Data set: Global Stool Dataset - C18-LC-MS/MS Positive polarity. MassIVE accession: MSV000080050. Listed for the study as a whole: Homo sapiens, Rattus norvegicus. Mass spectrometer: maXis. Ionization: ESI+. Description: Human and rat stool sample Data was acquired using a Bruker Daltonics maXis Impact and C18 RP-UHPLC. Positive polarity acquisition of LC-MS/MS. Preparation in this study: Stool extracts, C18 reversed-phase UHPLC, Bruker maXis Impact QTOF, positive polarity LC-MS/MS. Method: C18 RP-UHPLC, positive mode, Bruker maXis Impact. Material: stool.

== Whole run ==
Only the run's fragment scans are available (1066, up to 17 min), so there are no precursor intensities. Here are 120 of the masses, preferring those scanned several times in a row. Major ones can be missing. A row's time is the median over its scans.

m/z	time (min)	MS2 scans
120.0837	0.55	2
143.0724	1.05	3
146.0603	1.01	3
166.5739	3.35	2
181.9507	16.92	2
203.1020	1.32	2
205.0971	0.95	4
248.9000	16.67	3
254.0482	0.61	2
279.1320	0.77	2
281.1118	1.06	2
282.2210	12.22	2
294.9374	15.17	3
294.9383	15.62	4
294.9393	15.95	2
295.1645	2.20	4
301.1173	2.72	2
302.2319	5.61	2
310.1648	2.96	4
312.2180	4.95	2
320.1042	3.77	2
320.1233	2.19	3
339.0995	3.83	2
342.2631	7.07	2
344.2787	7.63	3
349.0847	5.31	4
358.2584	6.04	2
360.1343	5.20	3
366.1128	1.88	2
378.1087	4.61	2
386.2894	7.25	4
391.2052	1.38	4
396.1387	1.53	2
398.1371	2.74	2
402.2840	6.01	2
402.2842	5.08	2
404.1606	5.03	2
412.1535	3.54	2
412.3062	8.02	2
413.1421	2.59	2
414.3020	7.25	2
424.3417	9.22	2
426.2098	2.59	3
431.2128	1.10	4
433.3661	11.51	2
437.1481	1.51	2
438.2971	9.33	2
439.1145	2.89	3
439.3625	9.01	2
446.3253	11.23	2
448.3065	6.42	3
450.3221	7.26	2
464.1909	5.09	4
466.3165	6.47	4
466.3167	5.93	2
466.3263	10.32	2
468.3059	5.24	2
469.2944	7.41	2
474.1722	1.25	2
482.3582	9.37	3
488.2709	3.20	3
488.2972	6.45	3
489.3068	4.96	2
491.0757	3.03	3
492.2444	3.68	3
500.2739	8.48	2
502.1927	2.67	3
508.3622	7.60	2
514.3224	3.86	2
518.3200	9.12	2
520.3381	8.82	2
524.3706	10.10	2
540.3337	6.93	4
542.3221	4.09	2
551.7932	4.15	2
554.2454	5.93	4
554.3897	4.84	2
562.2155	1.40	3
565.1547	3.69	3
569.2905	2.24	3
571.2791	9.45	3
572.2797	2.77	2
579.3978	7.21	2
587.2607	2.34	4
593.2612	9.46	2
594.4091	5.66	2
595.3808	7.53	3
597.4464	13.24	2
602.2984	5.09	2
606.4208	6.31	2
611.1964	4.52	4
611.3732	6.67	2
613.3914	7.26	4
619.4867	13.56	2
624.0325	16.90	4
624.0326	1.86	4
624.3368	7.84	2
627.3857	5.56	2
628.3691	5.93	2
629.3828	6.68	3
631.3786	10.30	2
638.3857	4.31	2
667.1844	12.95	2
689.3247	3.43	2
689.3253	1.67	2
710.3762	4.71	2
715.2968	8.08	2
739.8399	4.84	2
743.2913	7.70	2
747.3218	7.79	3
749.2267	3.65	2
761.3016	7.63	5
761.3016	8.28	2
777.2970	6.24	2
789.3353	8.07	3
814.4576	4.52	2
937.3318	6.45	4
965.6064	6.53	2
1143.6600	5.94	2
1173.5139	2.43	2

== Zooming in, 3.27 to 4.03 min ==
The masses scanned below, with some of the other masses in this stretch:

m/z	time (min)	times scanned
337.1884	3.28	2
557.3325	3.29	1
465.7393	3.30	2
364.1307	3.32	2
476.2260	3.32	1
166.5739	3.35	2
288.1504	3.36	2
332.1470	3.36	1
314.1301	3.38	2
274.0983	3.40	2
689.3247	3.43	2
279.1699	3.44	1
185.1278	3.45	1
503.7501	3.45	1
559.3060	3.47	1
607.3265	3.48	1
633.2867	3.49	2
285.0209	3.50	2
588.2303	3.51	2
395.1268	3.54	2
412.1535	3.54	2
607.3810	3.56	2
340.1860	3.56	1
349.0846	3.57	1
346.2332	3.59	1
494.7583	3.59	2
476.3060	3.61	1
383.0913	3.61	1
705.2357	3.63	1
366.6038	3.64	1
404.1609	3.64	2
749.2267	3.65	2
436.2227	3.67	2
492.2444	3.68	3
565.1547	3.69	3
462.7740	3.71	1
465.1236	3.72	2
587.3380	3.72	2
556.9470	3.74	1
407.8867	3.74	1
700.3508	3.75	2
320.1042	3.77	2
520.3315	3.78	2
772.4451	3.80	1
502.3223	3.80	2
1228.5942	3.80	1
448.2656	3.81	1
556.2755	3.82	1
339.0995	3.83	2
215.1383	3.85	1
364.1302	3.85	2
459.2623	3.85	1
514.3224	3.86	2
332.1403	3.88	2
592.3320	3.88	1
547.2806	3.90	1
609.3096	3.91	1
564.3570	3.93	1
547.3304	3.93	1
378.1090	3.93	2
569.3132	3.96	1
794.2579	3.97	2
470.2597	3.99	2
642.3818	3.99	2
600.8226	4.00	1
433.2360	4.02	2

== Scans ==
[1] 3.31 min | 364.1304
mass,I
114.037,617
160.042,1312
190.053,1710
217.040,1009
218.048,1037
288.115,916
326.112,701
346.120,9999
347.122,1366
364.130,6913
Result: Likely formula C17H18FN3O5 ([M+H]+, ion C17H19FN3O5+). Likely class: Quinolines and derivatives.
Assigned peaks:
  288.115 = C15H15FN3O2+ (loss of C2H4O3)
  346.120 = C17H17FN3O4+ (loss of H2O)
  364.130 = C17H19FN3O5+ precursor

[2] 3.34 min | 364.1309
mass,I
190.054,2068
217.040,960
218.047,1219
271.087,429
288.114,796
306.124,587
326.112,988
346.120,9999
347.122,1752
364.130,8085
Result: Likely formula C17H18FN3O5 ([M+H]+, ion C17H19FN3O5+). Likely class: Quinolines and derivatives.
Assigned peaks:
  271.087 = C15H12FN2O2+ (loss of C2H7NO3)
  288.114 = C15H15FN3O2+ (loss of C2H4O3)
  306.124 = C15H17FN3O3+ (loss of C2H2O2)
  346.120 = C17H17FN3O4+ (loss of H2O)
  364.130 = C17H19FN3O5+ precursor

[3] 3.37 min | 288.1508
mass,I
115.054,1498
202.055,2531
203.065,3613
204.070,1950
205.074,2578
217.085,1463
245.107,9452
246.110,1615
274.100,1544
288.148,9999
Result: [M+H]+ of C16H18FN3O, probably 1-cyclopropyl-6-fluoro-7-piperazin-1-ylquinolin-4-one, O=c1ccn(C2CC2)c2cc(N3CCNCC3)c(F)cc12.

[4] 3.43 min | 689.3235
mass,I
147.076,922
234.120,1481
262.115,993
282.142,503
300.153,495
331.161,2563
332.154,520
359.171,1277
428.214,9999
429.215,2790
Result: Likely formula C31H44N8O10 ([M+H]+, ion C31H45N8O10+).
Assigned peaks:
  147.076 = C5H11N2O3+
  234.120 = C7H16N5O4+

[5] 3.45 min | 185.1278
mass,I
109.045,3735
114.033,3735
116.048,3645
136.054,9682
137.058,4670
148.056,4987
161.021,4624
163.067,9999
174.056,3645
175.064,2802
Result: Best ion formula, uncertain: C9H17N2O2+. Much of the strong signal is not assigned to this ion.

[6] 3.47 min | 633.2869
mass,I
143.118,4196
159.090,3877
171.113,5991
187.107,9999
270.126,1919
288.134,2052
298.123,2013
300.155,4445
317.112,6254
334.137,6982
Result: Best ion formula, uncertain: C27H42N6NaO10+. This ion alone may not settle the call.
Assigned peaks:
  143.118 = C7H15N2O+

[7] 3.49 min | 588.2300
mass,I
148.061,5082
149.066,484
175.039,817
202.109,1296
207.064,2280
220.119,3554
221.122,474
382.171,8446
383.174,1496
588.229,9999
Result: Best ion formula, uncertain: C27H34N5O10+.
Possible structures for C27H33N5O10 [M+H]+ (probability):
  COc1cc(C=CC(=O)OCC2OC(OCC(C)=CCNc3ncnc4nc[nH]c34)C(O)C(O)C2O)cc(OC)c1O (in silico) (10%)
  not listed (90%)
Assigned peaks:
  175.039 = C10H7O3+
  588.229 = C27H34N5O10+ precursor

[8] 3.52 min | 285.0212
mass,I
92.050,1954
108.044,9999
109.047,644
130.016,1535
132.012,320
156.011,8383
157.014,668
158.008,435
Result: [M+H]+ of C10H9ClN4O2S, probably Sulfachloropyridazine, Nc1ccc(S(=O)(=O)Nc2ccc(Cl)nn2)cc1. Likely class: Benzene and substituted derivatives.
Possible structures for C10H9ClN4O2S [M+H]+ (probability):
  Sulfachloropyridazine, Nc1ccc(S(=O)(=O)Nc2ccc(Cl)nn2)cc1 (84%)
  Sulfaclozine, Nc1ccc(S(=O)(=O)Nc2cncc(Cl)n2)cc1 (6%)
  not listed (10%)
Assigned peaks:
  92.050 = C6H6N+ (piece *c1ccc(N)cc1)
  108.044 = C6H6NO+
  130.016 = C4H5ClN3+ (piece *Nc1ccc(Cl)nn1)
  156.011 = C6H6NO2S+ (piece *S(=O)(=O)c1ccc(N)cc1)

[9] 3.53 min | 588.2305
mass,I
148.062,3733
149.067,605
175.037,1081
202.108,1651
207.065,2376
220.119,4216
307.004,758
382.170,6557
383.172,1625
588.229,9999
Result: Best ion formula, uncertain: C27H34N5O10+.
Possible structures for C27H33N5O10 [M+H]+ (probability):
  COc1cc(C=CC(=O)OCC2OC(OCC(C)=CCNc3ncnc4nc[nH]c34)C(O)C(O)C2O)cc(OC)c1O (in silico) (10%)
  not listed (90%)
Assigned peaks:
  148.062 = C6H6N5+
  588.229 = C27H34N5O10+ precursor

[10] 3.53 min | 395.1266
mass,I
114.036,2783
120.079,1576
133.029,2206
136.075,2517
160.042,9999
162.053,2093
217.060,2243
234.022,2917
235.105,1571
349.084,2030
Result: Ion formula C18H23N2O6S+; adduct and structure open. This ion alone may not settle the call.
Assigned peaks:
  114.036 = C5H8NS+
  133.029 = C8H5O2+
  136.075 = C8H10NO+
  160.042 = C6H10NO2S+
  162.053 = C9H8NO2+
  217.060 = C11H9N2O3+
  234.022 = C11H8NO3S+
  349.084 = C16H17N2O5S+ (loss of C2H6O)

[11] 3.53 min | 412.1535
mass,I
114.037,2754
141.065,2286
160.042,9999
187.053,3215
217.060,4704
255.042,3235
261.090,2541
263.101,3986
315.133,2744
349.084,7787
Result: Likely formula C18H22N2O6S ([M+NH4]+, ion C18H26N3O6S+).
Assigned peaks:
  114.037 = C5H8NS+
  141.065 = C6H9N2O2+
  160.042 = C6H10NO2S+
  217.060 = C11H9N2O3+
  255.042 = C10H11N2O4S+
  261.090 = C10H17N2O4S+
  263.101 = C13H15N2O4+
  349.084 = C16H17N2O5S+

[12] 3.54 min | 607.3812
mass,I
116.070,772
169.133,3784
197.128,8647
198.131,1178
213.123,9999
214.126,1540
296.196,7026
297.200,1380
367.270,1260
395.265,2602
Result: Tentatively CC(C)C(NC(=O)C1CCCN1)C(=O)NC(C(=O)NC(C(=O)N1CCCC1C(=O)N1CCCC1C(=O)O)C(C)C)C(C)C or a related isomer (C30H50N6O7, [M+H]+). Likely class: Polypeptides.
Assigned peaks:
  116.070 = C5H10NO2+
  169.133 = C9H17N2O+
  197.128 = C10H17N2O2+
  213.123 = C10H17N2O3+
  296.196 = C15H26N3O3+

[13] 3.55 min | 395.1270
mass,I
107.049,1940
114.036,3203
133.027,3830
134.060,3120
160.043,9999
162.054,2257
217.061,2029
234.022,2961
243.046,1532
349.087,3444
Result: Elutes with scan 11, and the two masses fit one molecule, C18H22N2O6S, as [M+NH4]+ there and [M+H]+ here. So this ion is probably C18H23N2O6S+.
Assigned peaks:
  107.049 = C7H7O+
  114.036 = C5H8NS+
  133.027 = C8H5O2+
  134.060 = C8H8NO+
  160.043 = C6H10NO2S+
  162.054 = C9H8NO2+
  234.022 = C11H8NO3S+
  243.046 = C14H11O2S+
  349.087 = C16H17N2O5S+ (loss of C2H6O)

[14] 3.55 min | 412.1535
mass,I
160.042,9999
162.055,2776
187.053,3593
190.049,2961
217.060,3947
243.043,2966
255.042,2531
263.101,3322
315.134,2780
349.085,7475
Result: Likely formula C18H22N2O6S ([M+NH4]+, ion C18H26N3O6S+).
Assigned peaks:
  160.042 = C6H10NO2S+
  162.055 = C9H8NO2+
  190.049 = C10H8NO3+
  217.060 = C11H9N2O3+
  243.043 = C9H11N2O4S+
  255.042 = C10H11N2O4S+
  263.101 = C13H15N2O4+
  349.085 = C16H17N2O5S+

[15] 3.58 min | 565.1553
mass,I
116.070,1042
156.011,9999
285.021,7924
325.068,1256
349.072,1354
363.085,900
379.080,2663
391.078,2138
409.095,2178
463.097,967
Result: Ion formula C26H29O14+; adduct and structure open. Much of the strong signal is not assigned to this ion.

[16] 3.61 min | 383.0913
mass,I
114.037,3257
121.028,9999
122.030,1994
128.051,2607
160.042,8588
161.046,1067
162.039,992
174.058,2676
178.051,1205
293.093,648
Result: Likely formula C16H18N2O7S ([M+H]+, ion C16H19N2O7S+).
Possible structures for C16H18N2O7S [M+H]+ (probability):
  CC1(C)SC(C(NC(=O)C(=O)c2ccc(O)cc2)C(=O)O)NC1C(=O)O (in silico) (22%)
  not listed (78%)
Assigned peaks:
  114.037 = C5H8NS+
  121.028 = C7H5O2+
  128.051 = C6H10NS+
  160.042 = C6H10NO2S+
  162.039 = C5H8NO5+
  174.058 = C7H12NO2S+
  293.093 = C14H17N2O3S+ (loss of C2H2O4)

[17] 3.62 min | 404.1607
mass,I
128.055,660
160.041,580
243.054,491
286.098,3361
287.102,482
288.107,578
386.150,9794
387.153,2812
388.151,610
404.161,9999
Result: Mass differences fit H2O to 386.150. Tentative formulas, best first: C21H21F3N3O2+, score 0.10. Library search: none.

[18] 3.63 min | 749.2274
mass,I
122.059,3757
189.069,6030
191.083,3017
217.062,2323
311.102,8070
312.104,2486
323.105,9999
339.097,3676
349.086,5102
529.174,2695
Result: Likely formula C32H40N6O11S2 ([M+H]+, ion C32H41N6O11S2+).
Possible structures for C32H40N6O11S2 [M+H]+ (probability):
  CC1(C)SC(C(NC(=O)C(NC(=O)C(NC(=O)C(N)c2ccc(O)cc2)C2NC(C(=O)O)C(C)(C)S2)c2ccc(O)cc2)C(=O)O)NC1C(=O)O (35%)
  CC1(C)SC(CNC(=O)C(NC(=O)C(NC(=O)C(NC(=O)O)c2ccc(O)cc2)C2NC(C(=O)O)C(C)(C)S2)c2ccc(O)cc2)NC1C(=O)O (in silico) (6%)
  CC1(C)SC(CN(C(=O)O)C(=O)C(NC(=O)C(NC(=O)C(N)c2ccc(O)cc2)C2NC(C(=O)O)C(C)(C)S2)c2ccc(O)cc2)NC1C(=O)O (in silico) (3%)
  not listed (56%)
Assigned peaks:
  122.059 = C7H8NO+

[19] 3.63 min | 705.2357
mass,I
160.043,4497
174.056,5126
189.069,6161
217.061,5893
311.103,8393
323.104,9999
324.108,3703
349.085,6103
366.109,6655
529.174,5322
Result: Tentatively CC1(C)SC(CNC(=O)C(NC(=O)C(NC(=O)C(N)c2ccc(O)cc2)C2NC(C(=O)O)C(C)(C)S2)c2ccc(O)cc2)NC1C(=O)O or a related isomer (C31H40N6O9S2, [M+H]+).
Possible structures for C31H40N6O9S2 [M+H]+ (probability):
  CC1(C)SC(CNC(=O)C(NC(=O)C(NC(=O)C(N)c2ccc(O)cc2)C2NC(C(=O)O)C(C)(C)S2)c2ccc(O)cc2)NC1C(=O)O (39%)
  not listed (61%)
Assigned peaks:
  160.043 = C6H10NO2S+
  174.056 = C10H8NO2+

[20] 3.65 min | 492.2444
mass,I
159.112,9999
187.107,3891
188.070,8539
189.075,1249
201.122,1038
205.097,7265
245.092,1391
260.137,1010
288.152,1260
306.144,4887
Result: Likely formula C23H33N5O7 ([M+H]+, ion C23H34N5O7+).
Possible structures for C23H33N5O7 [M+H]+ (probability):
  CC(C)C(NC(=O)C(N)CO)C(=O)NC(C(=O)NC(Cc1c[nH]c2ccccc12)C(=O)O)C(C)O (in silico) (21%)
  not listed (79%)
Assigned peaks:
  159.112 = C7H15N2O2+
  187.107 = C8H15N2O3+
  188.070 = C11H10NO2+
  201.122 = C9H17N2O3+
  205.097 = C11H13N2O2+
  245.092 = C13H13N2O3+
  306.144 = C15H20N3O4+

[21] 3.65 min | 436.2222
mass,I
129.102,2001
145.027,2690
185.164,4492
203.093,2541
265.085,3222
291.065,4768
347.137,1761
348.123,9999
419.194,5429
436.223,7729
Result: Likely formula C25H29N3O4 ([M+H]+, ion C25H30N3O4+).
Possible structures for C25H29N3O4 [M+H]+ (probability):
  Cadabicine, O=C1C=Cc2ccc(O)c(c2)Oc2ccc(cc2)C=CC(=O)NCCCNCCCCN1 (28%)
  O=C1C=Cc2ccc(cc2)Oc2cc(ccc2O)C=CC(=O)NCCCNCCCCN1 (in silico) (8%)
  not listed (64%)
Assigned peaks:
  129.102 = C6H13N2O+
  185.164 = C10H21N2O+
  265.085 = C17H13O3+
  291.065 = C18H11O4+
  347.137 = C21H19N2O3+ (loss of C4H11NO)
  348.123 = C21H18NO4+ (loss of C4H12N2)
  419.194 = C25H27N2O4+ (loss of NH3)
  436.223 = C25H30N3O4+ precursor

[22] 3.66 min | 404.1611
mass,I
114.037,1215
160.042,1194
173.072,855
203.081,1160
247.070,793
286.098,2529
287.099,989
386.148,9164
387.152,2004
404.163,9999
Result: Mass differences fit H2O to 386.148. Tentative formulas, best first: C21H21F3N3O2+, score 0.31. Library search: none.

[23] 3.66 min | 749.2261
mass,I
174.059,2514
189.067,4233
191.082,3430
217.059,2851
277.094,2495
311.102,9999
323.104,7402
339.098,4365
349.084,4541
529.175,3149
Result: Likely formula C32H40N6O11S2 ([M+H]+, ion C32H41N6O11S2+).
Possible structures for C32H40N6O11S2 [M+H]+ (probability):
  CC1(C)SC(C(NC(=O)C(NC(=O)C(NC(=O)C(N)c2ccc(O)cc2)C2NC(C(=O)O)C(C)(C)S2)c2ccc(O)cc2)C(=O)O)NC1C(=O)O (35%)
  CC1(C)SC(CNC(=O)C(NC(=O)C(NC(=O)C(NC(=O)O)c2ccc(O)cc2)C2NC(C(=O)O)C(C)(C)S2)c2ccc(O)cc2)NC1C(=O)O (in silico) (6%)
  CC1(C)SC(CN(C(=O)O)C(=O)C(NC(=O)C(NC(=O)C(N)c2ccc(O)cc2)C2NC(C(=O)O)C(C)(C)S2)c2ccc(O)cc2)NC1C(=O)O (in silico) (3%)
  not listed (56%)
Assigned peaks:
  174.059 = C7H12NO2S+
  191.082 = C10H11N2O2+

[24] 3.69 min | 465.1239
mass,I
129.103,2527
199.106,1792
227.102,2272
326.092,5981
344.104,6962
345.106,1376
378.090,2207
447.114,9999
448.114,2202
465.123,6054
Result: Mass differences fit H2O to 447.114. By mass alone: 129.103 C6H13N2O+. No confident formula. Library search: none.

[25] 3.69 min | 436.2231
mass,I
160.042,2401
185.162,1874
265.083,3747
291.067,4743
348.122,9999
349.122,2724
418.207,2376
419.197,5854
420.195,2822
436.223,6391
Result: Likely formula C25H29N3O4 ([M+H]+, ion C25H30N3O4+).
Possible structures for C25H29N3O4 [M+H]+ (probability):
  Cadabicine, O=C1C=Cc2ccc(O)c(c2)Oc2ccc(cc2)C=CC(=O)NCCCNCCCCN1 (28%)
  O=C1C=Cc2ccc(cc2)Oc2cc(ccc2O)C=CC(=O)NCCCNCCCCN1 (in silico) (8%)
  not listed (64%)
Assigned peaks:
  265.083 = C17H13O3+
  291.067 = C18H11O4+
  348.122 = C21H18NO4+ (loss of C4H12N2)
  418.207 = C25H28N3O3+ (loss of H2O)
  419.197 = C25H27N2O4+ (loss of NH3)
  420.195 = C24H26N3O4+ (loss of CH4)
  436.223 = C25H30N3O4+ precursor

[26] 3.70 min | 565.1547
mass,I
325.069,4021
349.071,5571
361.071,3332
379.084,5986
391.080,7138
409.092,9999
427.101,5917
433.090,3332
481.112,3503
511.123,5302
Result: Putatively Isoschaftoside (C26H28O14, [M+H]+): O=c1cc(-c2ccc(O)cc2)oc2c(C3OC(CO)C(O)C(O)C3O)c(O)c(C3OCC(O)C(O)C3O)c(O)c12 Alternative with the same formula: Schaftoside (O=c1cc(-c2ccc(O)cc2)oc2c(C3OCC(O)C(O)C3O)c(O)c(C3OC(CO)C(O)C(O)C3O)c(O)c12).
Assigned peaks:
  325.069 = C18H13O6+
  379.084 = C14H19O12+
  409.092 = C15H21O13+
  427.101 = C22H19O9+
  433.090 = C24H17O8+
  481.112 = C25H21O10+
  511.123 = C26H23O11+ (loss of 3 H2O)

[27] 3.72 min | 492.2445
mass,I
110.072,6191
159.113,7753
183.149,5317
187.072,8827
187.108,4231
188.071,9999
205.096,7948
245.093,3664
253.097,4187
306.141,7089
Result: Likely formula C23H33N5O7 ([M+H]+, ion C23H34N5O7+). This scan alone may not settle the call.
Possible structures for C23H33N5O7 [M+H]+ (probability):
  CC(C)C(NC(=O)C(N)CO)C(=O)NC(C(=O)NC(Cc1c[nH]c2ccccc12)C(=O)O)C(C)O (in silico) (16%)
  not listed (84%)
Assigned peaks:
  159.113 = C7H15N2O2+
  183.149 = C10H19N2O+
  187.072 = C7H11N2O4+
  187.108 = C8H15N2O3+
  188.071 = C11H10NO2+
  205.096 = C11H13N2O2+
  253.097 = C15H13N2O2+

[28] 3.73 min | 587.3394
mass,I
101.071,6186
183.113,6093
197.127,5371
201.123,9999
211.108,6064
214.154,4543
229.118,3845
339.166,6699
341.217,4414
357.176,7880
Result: Likely formula C26H46N6O9 ([M+H]+, ion C26H47N6O9+).
Assigned peaks:
  101.071 = C4H9N2O+
  183.113 = C9H15N2O2+
  197.127 = C10H17N2O2+
  201.123 = C9H17N2O3+
  211.108 = C10H15N2O3+
  214.154 = C10H20N3O2+
  357.176 = C15H25N4O6+

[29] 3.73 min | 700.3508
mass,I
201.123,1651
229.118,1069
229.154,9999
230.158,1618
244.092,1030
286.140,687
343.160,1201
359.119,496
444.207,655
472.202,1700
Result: Best ion formula, uncertain: C30H50N7O12+.
Assigned peaks:
  201.123 = C9H17N2O3+
  229.154 = C11H21N2O3+

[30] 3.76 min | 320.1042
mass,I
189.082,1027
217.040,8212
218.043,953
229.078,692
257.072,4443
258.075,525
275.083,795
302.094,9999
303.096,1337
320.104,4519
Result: [M+H]+ of C15H14FN3O4; best candidate, uncertain: NC(=O)CNc1cc2c(cc1F)c(=O)c(C(=O)O)cn2C1CC1.
Possible structures for C15H14FN3O4 [M+H]+ (probability):
  NC(=O)CNc1cc2c(cc1F)c(=O)c(C(=O)O)cn2C1CC1 (55%)
  not listed (45%)
Assigned peaks:
  189.082 = C11H10FN2+
  229.078 = C13H10FN2O+ (loss of C2H5NO3)
  257.072 = C14H10FN2O2+ (loss of CH5NO2)
  275.083 = C14H12FN2O3+ (loss of CH3NO)
  302.094 = C15H13FN3O3+ (loss of H2O)
  320.104 = C15H15FN3O4+ precursor

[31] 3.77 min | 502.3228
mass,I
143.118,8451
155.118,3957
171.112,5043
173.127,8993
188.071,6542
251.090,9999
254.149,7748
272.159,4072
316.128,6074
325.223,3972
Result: Likely formula C23H43N5O7 ([M+H]+, ion C23H44N5O7+). This scan alone may not settle the call.
Assigned peaks:
  143.118 = C7H15N2O+
  155.118 = C8H15N2O+
  171.112 = C8H15N2O2+
  173.127 = C8H17N2O2+
  188.071 = C11H10NO2+
  254.149 = C12H20N3O3+
  272.159 = C12H22N3O4+

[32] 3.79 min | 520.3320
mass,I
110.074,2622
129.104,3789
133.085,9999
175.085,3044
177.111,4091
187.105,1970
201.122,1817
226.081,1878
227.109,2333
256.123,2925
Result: Best ion formula, uncertain: C22H50NO12+. This scan alone may not settle the call.

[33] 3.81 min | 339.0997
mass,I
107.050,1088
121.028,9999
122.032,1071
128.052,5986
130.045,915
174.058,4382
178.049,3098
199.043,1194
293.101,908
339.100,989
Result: Likely formula C15H18N2O5S ([M+H]+, ion C15H19N2O5S+). This scan alone may not settle the call.
Possible structures for C15H18N2O5S [M+H]+ (probability):
  CC1(C)SC(CNC(=O)C(=O)c2ccc(O)cc2)NC1C(=O)O (in silico) (10%)
  CC1(C)SC(C(C=O)NC(=O)c2ccccc2O)NC1C(=O)O (in silico) (4%)
  not listed (86%)
Assigned peaks:
  107.050 = C7H7O+
  121.028 = C7H5O2+
  128.052 = C6H10NS+
  174.058 = C7H12NO2S+
  178.049 = C9H8NO3+
  199.043 = C9H11O3S+
  339.100 = C15H19N2O5S+ precursor

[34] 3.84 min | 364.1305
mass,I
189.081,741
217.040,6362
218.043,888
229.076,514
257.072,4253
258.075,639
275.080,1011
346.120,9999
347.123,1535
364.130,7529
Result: Likely formula C17H18FN3O5 ([M+H]+, ion C17H19FN3O5+).
Assigned peaks:
  189.081 = C11H10FN2+
  257.072 = C14H10FN2O2+
  346.120 = C17H17FN3O4+ (loss of H2O)
  364.130 = C17H19FN3O5+ precursor

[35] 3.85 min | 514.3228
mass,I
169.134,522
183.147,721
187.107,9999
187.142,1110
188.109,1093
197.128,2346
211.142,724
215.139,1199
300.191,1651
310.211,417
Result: Likely formula C24H43N5O7 ([M+H]+, ion C24H44N5O7+).
Assigned peaks:
  169.134 = C9H17N2O+
  187.107 = C8H15N2O3+
  197.128 = C10H17N2O2+
  215.139 = C10H19N2O3+
  300.191 = C14H26N3O4+

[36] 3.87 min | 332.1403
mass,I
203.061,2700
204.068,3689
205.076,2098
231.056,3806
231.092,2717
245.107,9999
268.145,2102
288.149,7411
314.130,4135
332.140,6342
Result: Likely formula C17H18FN3O3 ([M+H]+, ion C17H19FN3O3+).
Assigned peaks:
  231.056 = C12H8FN2O2+
  288.149 = C16H19FN3O+ (loss of CO2)
  314.130 = C17H17FN3O2+ (loss of H2O)
  332.140 = C17H19FN3O3+ precursor

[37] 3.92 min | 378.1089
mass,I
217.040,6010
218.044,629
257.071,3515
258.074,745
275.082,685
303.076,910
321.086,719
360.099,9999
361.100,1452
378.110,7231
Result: Likely formula C17H16FN3O6 ([M+H]+, ion C17H17FN3O6+).
Possible structures for C17H16FN3O6 [M+H]+ (probability):
  O=C(O)CNC(=O)CNc1cc2c(cc1F)c(=O)c(C(=O)O)cn2C1CC1 (in silico) (11%)
  not listed (89%)
Assigned peaks:
  257.071 = C14H10FN2O2+
  275.082 = C14H12FN2O3+
  303.076 = C15H12FN2O4+ (loss of C2H5NO2)
  321.086 = C15H14FN2O5+ (loss of C2H3NO)
  360.099 = C17H15FN3O5+ (loss of H2O)
  378.110 = C17H17FN3O6+ precursor

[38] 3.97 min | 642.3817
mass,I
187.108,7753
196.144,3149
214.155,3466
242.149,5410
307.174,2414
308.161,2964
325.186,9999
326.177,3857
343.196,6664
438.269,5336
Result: Likely formula C29H51N7O9 ([M+H]+, ion C29H52N7O9+).
Assigned peaks:
  187.108 = C8H15N2O3+
  196.144 = C10H18N3O+
  214.155 = C10H20N3O2+
  242.149 = C11H20N3O3+

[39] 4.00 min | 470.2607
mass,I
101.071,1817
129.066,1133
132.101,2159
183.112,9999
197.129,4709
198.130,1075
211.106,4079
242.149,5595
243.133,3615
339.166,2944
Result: Likely formula C21H35N5O7 ([M+H]+, ion C21H36N5O7+).
Possible structures for C21H35N5O7 [M+H]+ (probability):
  CC(C)CC(NC(=O)C(CCC(N)=O)NC(=O)C(NC(=O)C1CCC(=O)N1)C(C)C)C(=O)O (in silico) (8%)
  CCC(C)C(NC(=O)C(CCC(N)=O)NC(=O)C(NC(=O)C1CCC(=O)N1)C(C)C)C(=O)O (in silico) (7%)
  not listed (85%)
Assigned peaks:
  101.071 = C4H9N2O+
  129.066 = C5H9N2O2+
  132.101 = C6H14NO2+
  183.112 = C9H15N2O2+
  197.129 = C10H17N2O2+
  211.106 = C10H15N2O3+
  242.149 = C11H20N3O3+
  243.133 = C11H19N2O4+

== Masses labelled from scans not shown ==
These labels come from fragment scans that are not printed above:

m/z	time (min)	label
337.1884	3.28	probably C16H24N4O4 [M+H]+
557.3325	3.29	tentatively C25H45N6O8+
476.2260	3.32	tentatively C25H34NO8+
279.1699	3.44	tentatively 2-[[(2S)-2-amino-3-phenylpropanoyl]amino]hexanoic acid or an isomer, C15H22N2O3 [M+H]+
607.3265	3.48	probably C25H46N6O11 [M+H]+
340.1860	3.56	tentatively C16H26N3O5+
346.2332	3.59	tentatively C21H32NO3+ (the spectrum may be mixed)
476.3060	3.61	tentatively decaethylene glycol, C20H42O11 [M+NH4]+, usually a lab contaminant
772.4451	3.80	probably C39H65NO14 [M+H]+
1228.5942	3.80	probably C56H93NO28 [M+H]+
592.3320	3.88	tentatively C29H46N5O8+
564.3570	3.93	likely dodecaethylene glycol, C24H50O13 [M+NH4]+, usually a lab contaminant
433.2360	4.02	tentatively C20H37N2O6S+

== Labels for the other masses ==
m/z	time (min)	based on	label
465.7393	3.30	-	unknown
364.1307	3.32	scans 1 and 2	probably C17H18FN3O5 [M+H]+
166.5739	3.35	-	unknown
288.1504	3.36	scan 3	likely 1-cyclopropyl-6-fluoro-7-piperazin-1-ylquinolin-4-one, C16H18FN3O [M+H]+
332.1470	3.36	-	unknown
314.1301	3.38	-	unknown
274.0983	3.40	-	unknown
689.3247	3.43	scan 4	probably C31H44N8O10 [M+H]+
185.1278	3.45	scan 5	tentatively C9H17N2O2+ (the spectrum may be mixed)
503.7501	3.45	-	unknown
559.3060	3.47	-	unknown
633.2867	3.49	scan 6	tentatively C27H42N6NaO10+
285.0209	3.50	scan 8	likely Sulfachloropyridazine, C10H9ClN4O2S [M+H]+, often an added standard
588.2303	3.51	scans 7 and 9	tentatively C27H34N5O10+
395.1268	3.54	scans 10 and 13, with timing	probably [M+H]+ of the molecule that gives 412.1535 (C18H22N2O6S)
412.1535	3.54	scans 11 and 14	probably C18H22N2O6S [M+NH4]+
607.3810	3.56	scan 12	tentatively CC(C)C(NC(=O)C1CCCN1)C(=O)NC(C(=O)NC(C(=O)N1CCCC1C(=O)N1CCCC1C(=O)O)C(C)C)C(C)C or an isomer, C30H50N6O7 [M+H]+
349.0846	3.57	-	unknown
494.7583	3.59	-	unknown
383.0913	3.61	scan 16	probably C16H18N2O7S [M+H]+
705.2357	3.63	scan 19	tentatively CC1(C)SC(CNC(=O)C(NC(=O)C(NC(=O)C(N)c2ccc(O)cc2)C2NC(C(=O)O)C(C)(C)S2)c2ccc(O)cc2)NC1C(=O)O or an isomer, C31H40N6O9S2 [M+H]+
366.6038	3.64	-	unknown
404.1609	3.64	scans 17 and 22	unknown
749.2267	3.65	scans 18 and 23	probably C32H40N6O11S2 [M+H]+
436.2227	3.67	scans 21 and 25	probably C25H29N3O4 [M+H]+
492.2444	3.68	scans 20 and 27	probably C23H33N5O7 [M+H]+
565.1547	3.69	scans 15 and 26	putatively Isoschaftoside or an isomer, C26H28O14 [M+H]+
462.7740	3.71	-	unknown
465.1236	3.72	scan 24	unknown
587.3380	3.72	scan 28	probably C26H46N6O9 [M+H]+
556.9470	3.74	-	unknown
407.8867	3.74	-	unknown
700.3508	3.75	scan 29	tentatively C30H50N7O12+
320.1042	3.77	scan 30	tentatively NC(=O)CNc1cc2c(cc1F)c(=O)c(C(=O)O)cn2C1CC1, C15H14FN3O4 [M+H]+
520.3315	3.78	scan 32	tentatively C22H50NO12+
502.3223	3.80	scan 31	probably C23H43N5O7 [M+H]+
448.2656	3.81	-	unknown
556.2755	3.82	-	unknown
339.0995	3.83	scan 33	probably C15H18N2O5S [M+H]+
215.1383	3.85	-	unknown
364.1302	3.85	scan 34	probably C17H18FN3O5 [M+H]+
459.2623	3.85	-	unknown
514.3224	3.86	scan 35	probably C24H43N5O7 [M+H]+
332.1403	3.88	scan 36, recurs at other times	probably C17H18FN3O3 [M+H]+ (perhaps background, or a peak's tail)
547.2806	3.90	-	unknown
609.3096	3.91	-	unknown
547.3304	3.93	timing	probably [M+H]+ of the molecule that gives 564.3570 (likely dodecaethylene glycol), usually a lab contaminant
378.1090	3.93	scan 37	probably C17H16FN3O6 [M+H]+
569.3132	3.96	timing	probably [M+Na]+ of the molecule that gives 564.3570 (likely dodecaethylene glycol), usually a lab contaminant
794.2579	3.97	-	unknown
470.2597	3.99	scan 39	probably C21H35N5O7 [M+H]+
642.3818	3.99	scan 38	probably C29H51N7O9 [M+H]+
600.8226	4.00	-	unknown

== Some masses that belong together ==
- At 3.54 min, 2 masses probably come from one molecule, C18H22N2O6S: 412.1535 [M+NH4]+ and 395.1268 [M+H]+.
- At 3.93 min, 3 masses probably come from one molecule, likely dodecaethylene glycol (C24H50O13), usually a lab contaminant: 564.3570 [M+NH4]+, 547.3304 [M+H]+ and 569.3132 [M+Na]+.